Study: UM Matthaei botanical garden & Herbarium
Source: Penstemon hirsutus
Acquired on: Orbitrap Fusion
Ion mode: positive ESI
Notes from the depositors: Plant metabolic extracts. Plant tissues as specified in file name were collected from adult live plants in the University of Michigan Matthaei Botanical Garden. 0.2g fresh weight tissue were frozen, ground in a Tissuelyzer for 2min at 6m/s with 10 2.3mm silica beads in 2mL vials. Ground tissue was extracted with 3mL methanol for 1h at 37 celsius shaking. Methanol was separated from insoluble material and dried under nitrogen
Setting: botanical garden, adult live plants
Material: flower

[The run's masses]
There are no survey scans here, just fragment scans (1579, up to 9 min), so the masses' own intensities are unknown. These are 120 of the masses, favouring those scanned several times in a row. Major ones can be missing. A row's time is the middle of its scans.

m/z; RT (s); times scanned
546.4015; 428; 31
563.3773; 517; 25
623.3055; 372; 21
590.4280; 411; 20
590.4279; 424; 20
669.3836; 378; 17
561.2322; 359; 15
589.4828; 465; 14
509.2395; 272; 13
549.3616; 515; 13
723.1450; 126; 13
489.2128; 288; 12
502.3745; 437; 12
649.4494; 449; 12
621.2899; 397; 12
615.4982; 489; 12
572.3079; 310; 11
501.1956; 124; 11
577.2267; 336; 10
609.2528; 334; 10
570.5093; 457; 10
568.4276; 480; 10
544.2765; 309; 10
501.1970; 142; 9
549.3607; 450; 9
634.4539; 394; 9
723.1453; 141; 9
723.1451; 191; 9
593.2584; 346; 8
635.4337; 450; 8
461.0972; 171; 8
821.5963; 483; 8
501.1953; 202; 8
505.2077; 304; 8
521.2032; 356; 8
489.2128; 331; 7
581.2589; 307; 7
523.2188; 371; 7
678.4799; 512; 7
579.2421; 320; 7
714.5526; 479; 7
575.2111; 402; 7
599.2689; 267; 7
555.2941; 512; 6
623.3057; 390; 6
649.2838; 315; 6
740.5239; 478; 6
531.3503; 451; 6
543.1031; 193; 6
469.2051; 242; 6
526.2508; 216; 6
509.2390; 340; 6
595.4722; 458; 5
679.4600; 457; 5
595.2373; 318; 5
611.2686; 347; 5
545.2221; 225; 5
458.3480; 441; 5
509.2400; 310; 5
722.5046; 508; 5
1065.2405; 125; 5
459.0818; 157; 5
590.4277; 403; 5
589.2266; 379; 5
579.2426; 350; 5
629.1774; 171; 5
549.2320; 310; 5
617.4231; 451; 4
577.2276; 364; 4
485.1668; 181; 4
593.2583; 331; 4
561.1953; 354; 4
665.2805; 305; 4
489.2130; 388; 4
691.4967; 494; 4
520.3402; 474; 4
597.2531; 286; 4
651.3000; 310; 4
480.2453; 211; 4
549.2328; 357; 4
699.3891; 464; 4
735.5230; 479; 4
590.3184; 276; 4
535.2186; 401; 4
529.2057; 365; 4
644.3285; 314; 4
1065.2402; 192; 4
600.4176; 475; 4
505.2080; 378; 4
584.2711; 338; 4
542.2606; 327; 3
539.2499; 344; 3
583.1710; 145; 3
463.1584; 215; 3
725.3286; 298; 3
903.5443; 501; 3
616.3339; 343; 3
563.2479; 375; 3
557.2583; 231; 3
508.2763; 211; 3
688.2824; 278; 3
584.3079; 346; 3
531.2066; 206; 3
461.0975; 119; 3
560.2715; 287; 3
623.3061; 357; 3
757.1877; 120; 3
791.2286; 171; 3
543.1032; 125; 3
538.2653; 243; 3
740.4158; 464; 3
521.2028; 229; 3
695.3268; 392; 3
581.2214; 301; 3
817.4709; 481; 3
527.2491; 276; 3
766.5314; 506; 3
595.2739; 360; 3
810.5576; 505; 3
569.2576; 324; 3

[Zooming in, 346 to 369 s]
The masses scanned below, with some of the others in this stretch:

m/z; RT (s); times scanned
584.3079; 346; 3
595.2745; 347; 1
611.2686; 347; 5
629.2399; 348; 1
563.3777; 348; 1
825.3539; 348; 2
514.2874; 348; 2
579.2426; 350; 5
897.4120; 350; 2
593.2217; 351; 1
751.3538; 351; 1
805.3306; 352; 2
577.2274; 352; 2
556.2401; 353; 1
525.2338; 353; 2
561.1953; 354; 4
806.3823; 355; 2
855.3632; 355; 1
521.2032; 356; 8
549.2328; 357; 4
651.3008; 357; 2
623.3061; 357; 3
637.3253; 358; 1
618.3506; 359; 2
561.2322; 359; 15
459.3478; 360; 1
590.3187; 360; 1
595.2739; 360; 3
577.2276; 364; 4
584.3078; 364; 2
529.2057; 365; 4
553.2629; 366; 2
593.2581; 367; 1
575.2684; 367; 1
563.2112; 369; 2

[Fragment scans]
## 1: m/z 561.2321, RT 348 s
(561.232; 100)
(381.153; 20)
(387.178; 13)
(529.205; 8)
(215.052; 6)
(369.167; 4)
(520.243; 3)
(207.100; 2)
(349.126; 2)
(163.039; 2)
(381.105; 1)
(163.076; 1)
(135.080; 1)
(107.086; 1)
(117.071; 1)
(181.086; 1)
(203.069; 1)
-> C27H38NaO11+; most likely C27H38O11 as [M+Na]+. No structure assigned. (p = 0.96). Class: Prenol lipids.
Annotated peaks:
- m/z 107.086 C8H11+
- m/z 117.071 C9H9+
- m/z 135.080 C9H11O+
- m/z 163.039 C9H7O3+
- m/z 163.076 C10H11O2+
- m/z 181.086 C10H13O3+
- m/z 203.069 C10H12NaO3+
- m/z 207.100 C10H16NaO3+
- m/z 215.052 C7H12NaO6+
- m/z 349.126 C16H22NaO7+
- m/z 369.167 C20H26NaO5+
- m/z 381.153 C17H26NaO8+
- m/z 387.178 C20H28NaO6+
- m/z 529.205 C26H34NaO10+ (loss of CH4O)
- m/z 561.232 C27H38NaO11+ (precursor)

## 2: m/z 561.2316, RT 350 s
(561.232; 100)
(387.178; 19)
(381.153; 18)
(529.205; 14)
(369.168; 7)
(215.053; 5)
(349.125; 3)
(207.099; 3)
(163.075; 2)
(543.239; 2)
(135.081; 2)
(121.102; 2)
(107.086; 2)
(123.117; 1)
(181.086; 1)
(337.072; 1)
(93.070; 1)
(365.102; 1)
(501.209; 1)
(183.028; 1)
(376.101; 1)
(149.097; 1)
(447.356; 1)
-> C27H38NaO11+; most likely C27H38O11 as [M+Na]+. No structure assigned. (p = 0.97). Class: Prenol lipids.
Annotated peaks:
- m/z 93.070 C7H9+
- m/z 107.086 C8H11+
- m/z 121.102 C9H13+
- m/z 123.117 C9H15+
- m/z 135.081 C9H11O+
- m/z 149.097 C10H13O+
- m/z 163.075 C10H11O2+
- m/z 181.086 C10H13O3+
- m/z 183.028 C6H8NaO5+
- m/z 207.099 C10H16NaO3+
- m/z 215.053 C7H12NaO6+
- m/z 349.125 C16H22NaO7+
- m/z 369.168 C20H26NaO5+
- m/z 381.153 C17H26NaO8+
- m/z 387.178 C20H28NaO6+
- m/z 501.209 C25H34NaO9+ (loss of C2H4O2)
- m/z 529.205 C26H34NaO10+ (loss of CH4O)
- m/z 561.232 C27H38NaO11+ (precursor)

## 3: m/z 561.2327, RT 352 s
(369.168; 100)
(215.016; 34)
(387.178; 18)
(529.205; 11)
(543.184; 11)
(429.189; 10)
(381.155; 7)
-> C27H38NaO11+; most likely C27H38O11 as [M+Na]+. No structure assigned. (p = 0.90). Class: Prenol lipids.
Annotated peaks:
- m/z 215.016 C6H8NaO7+
- m/z 369.168 C20H26NaO5+
- m/z 387.178 C20H28NaO6+
- m/z 429.189 C22H30NaO7+
- m/z 529.205 C26H34NaO10+ (loss of CH4O)

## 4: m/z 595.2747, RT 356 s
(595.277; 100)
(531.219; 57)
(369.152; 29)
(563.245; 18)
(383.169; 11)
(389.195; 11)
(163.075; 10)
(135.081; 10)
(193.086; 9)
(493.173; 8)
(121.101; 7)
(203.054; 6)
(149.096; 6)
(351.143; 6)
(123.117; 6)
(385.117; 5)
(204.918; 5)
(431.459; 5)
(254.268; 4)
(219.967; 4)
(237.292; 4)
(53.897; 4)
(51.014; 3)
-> Tentative composition C28H44NaO12+. A better scan would help confirm this. (p = 0.61).
Annotated peaks:
- m/z 121.101 C9H13+
- m/z 123.117 C9H15+
- m/z 135.081 C9H11O+
- m/z 149.096 C10H13O+
- m/z 163.075 C10H11O2+
- m/z 193.086 C11H13O3+
- m/z 203.054 C6H12NaO6+
- m/z 351.143 C16H24NaO7+
- m/z 369.152 C16H26NaO8+
- m/z 563.245 C27H40NaO11+ (loss of CH4O)
- m/z 595.277 C28H44NaO12+ (precursor)

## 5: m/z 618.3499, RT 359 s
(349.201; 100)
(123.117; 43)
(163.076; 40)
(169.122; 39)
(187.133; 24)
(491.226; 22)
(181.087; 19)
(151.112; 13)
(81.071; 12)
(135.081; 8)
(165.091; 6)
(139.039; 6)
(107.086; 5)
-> Low-mass fragments fit 123.117 C9H15+, 81.071 C6H9+. Formula candidates: C30H52NO12+ 0.43. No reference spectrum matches.

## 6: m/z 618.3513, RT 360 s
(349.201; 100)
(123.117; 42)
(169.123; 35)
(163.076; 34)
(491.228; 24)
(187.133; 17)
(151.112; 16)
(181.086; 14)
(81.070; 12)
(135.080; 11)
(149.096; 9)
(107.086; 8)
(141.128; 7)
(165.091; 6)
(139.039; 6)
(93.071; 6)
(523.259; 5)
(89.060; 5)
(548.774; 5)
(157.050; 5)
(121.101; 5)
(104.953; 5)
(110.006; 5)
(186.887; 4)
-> Low-mass fragments fit 151.112 C10H15O+, 141.128 C9H17O+, 139.039 C7H7O3+, 123.117 C9H15+, 107.086 C8H11+, 93.071 C7H9+, 89.060 C4H9O2+, 81.070 C6H9+. Formula: undetermined. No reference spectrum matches.

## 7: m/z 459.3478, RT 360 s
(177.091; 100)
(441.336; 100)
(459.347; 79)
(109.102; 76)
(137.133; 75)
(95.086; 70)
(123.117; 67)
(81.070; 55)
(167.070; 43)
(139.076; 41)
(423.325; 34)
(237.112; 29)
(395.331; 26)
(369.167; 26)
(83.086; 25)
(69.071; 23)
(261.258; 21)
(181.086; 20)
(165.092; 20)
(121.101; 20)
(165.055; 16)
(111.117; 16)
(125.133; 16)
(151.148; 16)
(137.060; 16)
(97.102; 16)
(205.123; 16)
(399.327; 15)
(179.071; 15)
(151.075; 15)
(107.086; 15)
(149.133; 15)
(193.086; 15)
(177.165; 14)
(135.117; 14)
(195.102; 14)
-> Ion formula C29H47O4+; adduct and structure open. (p = 0.96).
Annotated peaks:
- m/z 69.071 C5H9+
- m/z 81.070 C6H9+
- m/z 83.086 C6H11+
- m/z 95.086 C7H11+
- m/z 97.102 C7H13+
- m/z 107.086 C8H11+
- m/z 109.102 C8H13+
- m/z 111.117 C8H15+
- m/z 121.101 C9H13+
- m/z 123.117 C9H15+
- m/z 125.133 C9H17+
- m/z 135.117 C10H15+
- m/z 137.060 C8H9O2+
- m/z 137.133 C10H17+
- m/z 139.076 C8H11O2+
- m/z 149.133 C11H17+
- m/z 151.075 C9H11O2+
- m/z 151.148 C11H19+
- m/z 165.055 C9H9O3+
- m/z 165.092 C10H13O2+
- m/z 167.070 C9H11O3+
- m/z 177.091 C11H13O2+
- m/z 177.165 C13H21+
- m/z 179.071 C10H11O3+
- m/z 181.086 C10H13O3+
- m/z 193.086 C11H13O3+
- m/z 195.102 C11H15O3+
- m/z 205.123 C13H17O2+
- m/z 237.112 C13H17O4+
- m/z 261.258 C19H33+
- m/z 395.331 C28H43O+ (loss of CH2O2 + H2O)
- m/z 399.327 C27H43O2+ (loss of C2H4O2)
- m/z 423.325 C29H43O2+ (loss of 2 H2O)
- m/z 441.336 C29H45O3+ (loss of H2O)
- m/z 459.347 C29H47O4+ (precursor)

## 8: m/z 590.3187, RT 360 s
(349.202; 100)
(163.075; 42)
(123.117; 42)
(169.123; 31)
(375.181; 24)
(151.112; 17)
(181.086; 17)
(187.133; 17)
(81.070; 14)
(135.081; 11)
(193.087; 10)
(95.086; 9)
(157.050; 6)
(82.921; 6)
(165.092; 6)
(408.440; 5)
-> Tentative composition C28H48NO12+. A better scan would help confirm this. (p = 0.74).
Annotated peaks:
- m/z 81.070 C6H9+
- m/z 95.086 C7H11+
- m/z 123.117 C9H15+
- m/z 135.081 C9H11O+
- m/z 151.112 C10H15O+
- m/z 157.050 C7H9O4+
- m/z 163.075 C10H11O2+
- m/z 165.092 C10H13O2+
- m/z 169.123 C10H17O2+
- m/z 181.086 C10H13O3+
- m/z 187.133 C10H19O3+
- m/z 193.087 C11H13O3+
- m/z 349.202 C20H29O5+

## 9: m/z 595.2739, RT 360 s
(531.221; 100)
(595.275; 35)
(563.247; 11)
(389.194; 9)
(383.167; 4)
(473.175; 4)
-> Tentative composition C28H44NaO12+. A better scan would help confirm this. (p = 0.76).
Annotated peaks:
- m/z 383.167 C17H28NaO8+
- m/z 389.194 C20H30NaO6+
- m/z 563.247 C27H40NaO11+ (loss of CH4O)
- m/z 595.275 C28H44NaO12+ (precursor)

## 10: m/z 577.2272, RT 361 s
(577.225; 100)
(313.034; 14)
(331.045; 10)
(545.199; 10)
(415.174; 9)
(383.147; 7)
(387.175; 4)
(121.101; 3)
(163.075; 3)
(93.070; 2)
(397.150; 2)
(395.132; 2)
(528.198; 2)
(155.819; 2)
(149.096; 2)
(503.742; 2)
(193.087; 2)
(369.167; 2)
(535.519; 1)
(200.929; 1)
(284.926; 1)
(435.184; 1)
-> C27H38NaO12+; most likely C27H38O12 as [M+Na]+. No structure assigned. A better scan would help confirm this. (p = 0.84).
Annotated peaks:
- m/z 93.070 C7H9+
- m/z 121.101 C9H13+
- m/z 149.096 C10H13O+
- m/z 163.075 C10H11O2+
- m/z 193.087 C11H13O3+
- m/z 331.045 C14H12NaO8+
- m/z 369.167 C20H26NaO5+
- m/z 383.147 C20H24NaO6+
- m/z 395.132 C17H24NaO9+
- m/z 415.174 C21H28NaO7+
- m/z 435.184 C17H32NaO11+
- m/z 545.199 C26H34NaO11+ (loss of CH4O)
- m/z 577.225 C27H38NaO12+ (precursor)

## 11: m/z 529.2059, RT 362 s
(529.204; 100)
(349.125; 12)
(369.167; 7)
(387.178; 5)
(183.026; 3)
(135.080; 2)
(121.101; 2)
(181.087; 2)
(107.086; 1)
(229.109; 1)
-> C26H34NaO10+; most likely C26H34O10 as [M+Na]+. No structure assigned. (p = 0.88). Class: Prenol lipids.
Annotated peaks:
- m/z 107.086 C8H11+
- m/z 121.101 C9H13+
- m/z 135.080 C9H11O+
- m/z 183.026 C6H8NaO5+
- m/z 349.125 C16H22NaO7+
- m/z 369.167 C20H26NaO5+
- m/z 387.178 C20H28NaO6+
- m/z 529.204 C26H34NaO10+ (precursor)

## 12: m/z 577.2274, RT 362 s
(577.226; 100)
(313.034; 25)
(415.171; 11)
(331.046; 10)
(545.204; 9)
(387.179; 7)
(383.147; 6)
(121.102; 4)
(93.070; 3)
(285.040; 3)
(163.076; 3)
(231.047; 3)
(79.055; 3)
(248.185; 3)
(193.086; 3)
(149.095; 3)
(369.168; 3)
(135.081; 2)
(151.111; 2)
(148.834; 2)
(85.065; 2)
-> Losses from the precursor: CH4O to 545.204. Low-mass fragments fit 135.081 C9H11O+, 121.102 C9H13+, 93.070 C7H9+, 85.065 C5H9O+, 79.055 C6H7+. Formula: undetermined. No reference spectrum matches.

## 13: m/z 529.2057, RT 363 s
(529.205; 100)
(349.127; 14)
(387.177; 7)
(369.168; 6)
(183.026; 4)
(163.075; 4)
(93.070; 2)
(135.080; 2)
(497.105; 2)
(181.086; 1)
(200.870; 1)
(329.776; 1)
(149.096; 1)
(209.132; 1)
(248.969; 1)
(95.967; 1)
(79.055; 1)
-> C26H34NaO10+; most likely C26H34O10 as [M+Na]+. No structure assigned. (p = 0.87). Class: Prenol lipids.
Annotated peaks:
- m/z 79.055 C6H7+
- m/z 93.070 C7H9+
- m/z 135.080 C9H11O+
- m/z 149.096 C10H13O+
- m/z 163.075 C10H11O2+
- m/z 181.086 C10H13O3+
- m/z 183.026 C6H8NaO5+
- m/z 209.132 C16H17+
- m/z 349.127 C16H22NaO7+
- m/z 369.168 C20H26NaO5+
- m/z 387.177 C20H28NaO6+
- m/z 529.205 C26H34NaO10+ (precursor)

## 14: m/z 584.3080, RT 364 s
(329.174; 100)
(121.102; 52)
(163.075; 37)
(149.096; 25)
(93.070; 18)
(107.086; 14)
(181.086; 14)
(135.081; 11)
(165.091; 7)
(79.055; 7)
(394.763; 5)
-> Tentative composition C29H46NO11+. A better scan would help confirm this. (p = 0.68).
Annotated peaks:
- m/z 79.055 C6H7+
- m/z 93.070 C7H9+
- m/z 107.086 C8H11+
- m/z 121.102 C9H13+
- m/z 135.081 C9H11O+
- m/z 149.096 C10H13O+
- m/z 163.075 C10H11O2+
- m/z 165.091 C10H13O2+
- m/z 181.086 C10H13O3+
- m/z 329.174 C20H25O4+

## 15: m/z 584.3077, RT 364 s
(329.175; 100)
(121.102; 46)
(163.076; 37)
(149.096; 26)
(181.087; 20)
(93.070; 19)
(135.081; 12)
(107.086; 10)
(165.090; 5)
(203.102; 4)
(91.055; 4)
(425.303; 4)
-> Tentative composition C29H46NO11+. A better scan would help confirm this. (p = 0.69).
Annotated peaks:
- m/z 91.055 C7H7+
- m/z 93.070 C7H9+
- m/z 107.086 C8H11+
- m/z 121.102 C9H13+
- m/z 135.081 C9H11O+
- m/z 149.096 C10H13O+
- m/z 163.076 C10H11O2+
- m/z 181.087 C10H13O3+
- m/z 329.175 C20H25O4+

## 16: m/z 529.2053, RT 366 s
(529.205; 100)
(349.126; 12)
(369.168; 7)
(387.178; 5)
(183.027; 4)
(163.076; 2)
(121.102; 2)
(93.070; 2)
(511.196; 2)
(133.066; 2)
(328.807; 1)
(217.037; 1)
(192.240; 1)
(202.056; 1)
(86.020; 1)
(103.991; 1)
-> C26H34NaO10+; most likely C26H34O10 as [M+Na]+. No structure assigned. (p = 0.87). Class: Prenol lipids.
Annotated peaks:
- m/z 93.070 C7H9+
- m/z 121.102 C9H13+
- m/z 133.066 C9H9O+
- m/z 163.076 C10H11O2+
- m/z 183.027 C6H8NaO5+
- m/z 349.126 C16H22NaO7+
- m/z 369.168 C20H26NaO5+
- m/z 387.178 C20H28NaO6+
- m/z 511.196 C26H32NaO9+ (loss of H2O)
- m/z 529.205 C26H34NaO10+ (precursor)

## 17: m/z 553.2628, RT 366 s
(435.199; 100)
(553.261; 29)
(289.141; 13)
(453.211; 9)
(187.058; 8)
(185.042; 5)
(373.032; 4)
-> C26H42NaO11+; most likely C26H42O11 as [M+Na]+. No structure assigned. (p = 0.96). Class: Prenol lipids.
Annotated peaks:
- m/z 185.042 C6H10NaO5+
- m/z 187.058 C6H12NaO5+
- m/z 289.141 C15H22NaO4+
- m/z 435.199 C21H32NaO8+
- m/z 553.261 C26H42NaO11+ (precursor)

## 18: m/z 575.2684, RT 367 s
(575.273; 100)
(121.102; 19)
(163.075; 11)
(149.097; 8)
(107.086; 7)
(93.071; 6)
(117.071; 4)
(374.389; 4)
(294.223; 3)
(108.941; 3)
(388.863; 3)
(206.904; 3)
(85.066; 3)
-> Low-mass fragments fit 149.097 C10H13O+, 121.102 C9H13+, 107.086 C8H11+, 93.071 C7H9+, 85.066 C5H9O+. Formula: undetermined. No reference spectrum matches.

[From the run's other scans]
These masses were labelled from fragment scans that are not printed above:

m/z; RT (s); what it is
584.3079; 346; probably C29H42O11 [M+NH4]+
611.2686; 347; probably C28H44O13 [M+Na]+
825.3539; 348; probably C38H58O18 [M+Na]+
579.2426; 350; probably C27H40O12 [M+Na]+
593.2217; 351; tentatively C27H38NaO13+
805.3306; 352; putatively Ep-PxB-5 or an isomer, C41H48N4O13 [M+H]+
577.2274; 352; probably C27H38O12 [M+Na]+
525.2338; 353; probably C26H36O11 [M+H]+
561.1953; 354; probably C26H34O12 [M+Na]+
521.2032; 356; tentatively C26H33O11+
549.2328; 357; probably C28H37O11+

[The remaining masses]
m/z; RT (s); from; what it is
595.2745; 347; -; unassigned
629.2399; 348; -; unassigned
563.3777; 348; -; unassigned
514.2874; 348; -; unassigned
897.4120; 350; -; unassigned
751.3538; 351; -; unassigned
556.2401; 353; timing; probably [M+NH4]+ of the molecule that gives 561.1953 (C26H34O12)
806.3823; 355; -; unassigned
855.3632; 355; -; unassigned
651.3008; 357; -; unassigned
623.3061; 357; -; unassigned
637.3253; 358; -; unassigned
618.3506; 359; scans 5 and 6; unassigned
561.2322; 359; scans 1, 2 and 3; probably C27H38O11 [M+Na]+
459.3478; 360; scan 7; C29H47O4+
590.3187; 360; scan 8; tentatively C28H48NO12+
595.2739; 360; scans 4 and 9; tentatively C28H44NaO12+
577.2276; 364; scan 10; probably C27H38O12 [M+Na]+
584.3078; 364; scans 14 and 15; tentatively C29H46NO11+
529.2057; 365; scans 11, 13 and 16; probably C26H34O10 [M+Na]+
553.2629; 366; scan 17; probably C26H42O11 [M+Na]+
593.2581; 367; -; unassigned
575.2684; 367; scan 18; unassigned
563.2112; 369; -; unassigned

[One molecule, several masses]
- At 354 s, 2 masses probably come from one molecule, C26H34O12: 561.1953 [M+Na]+ and 556.2401 [M+NH4]+.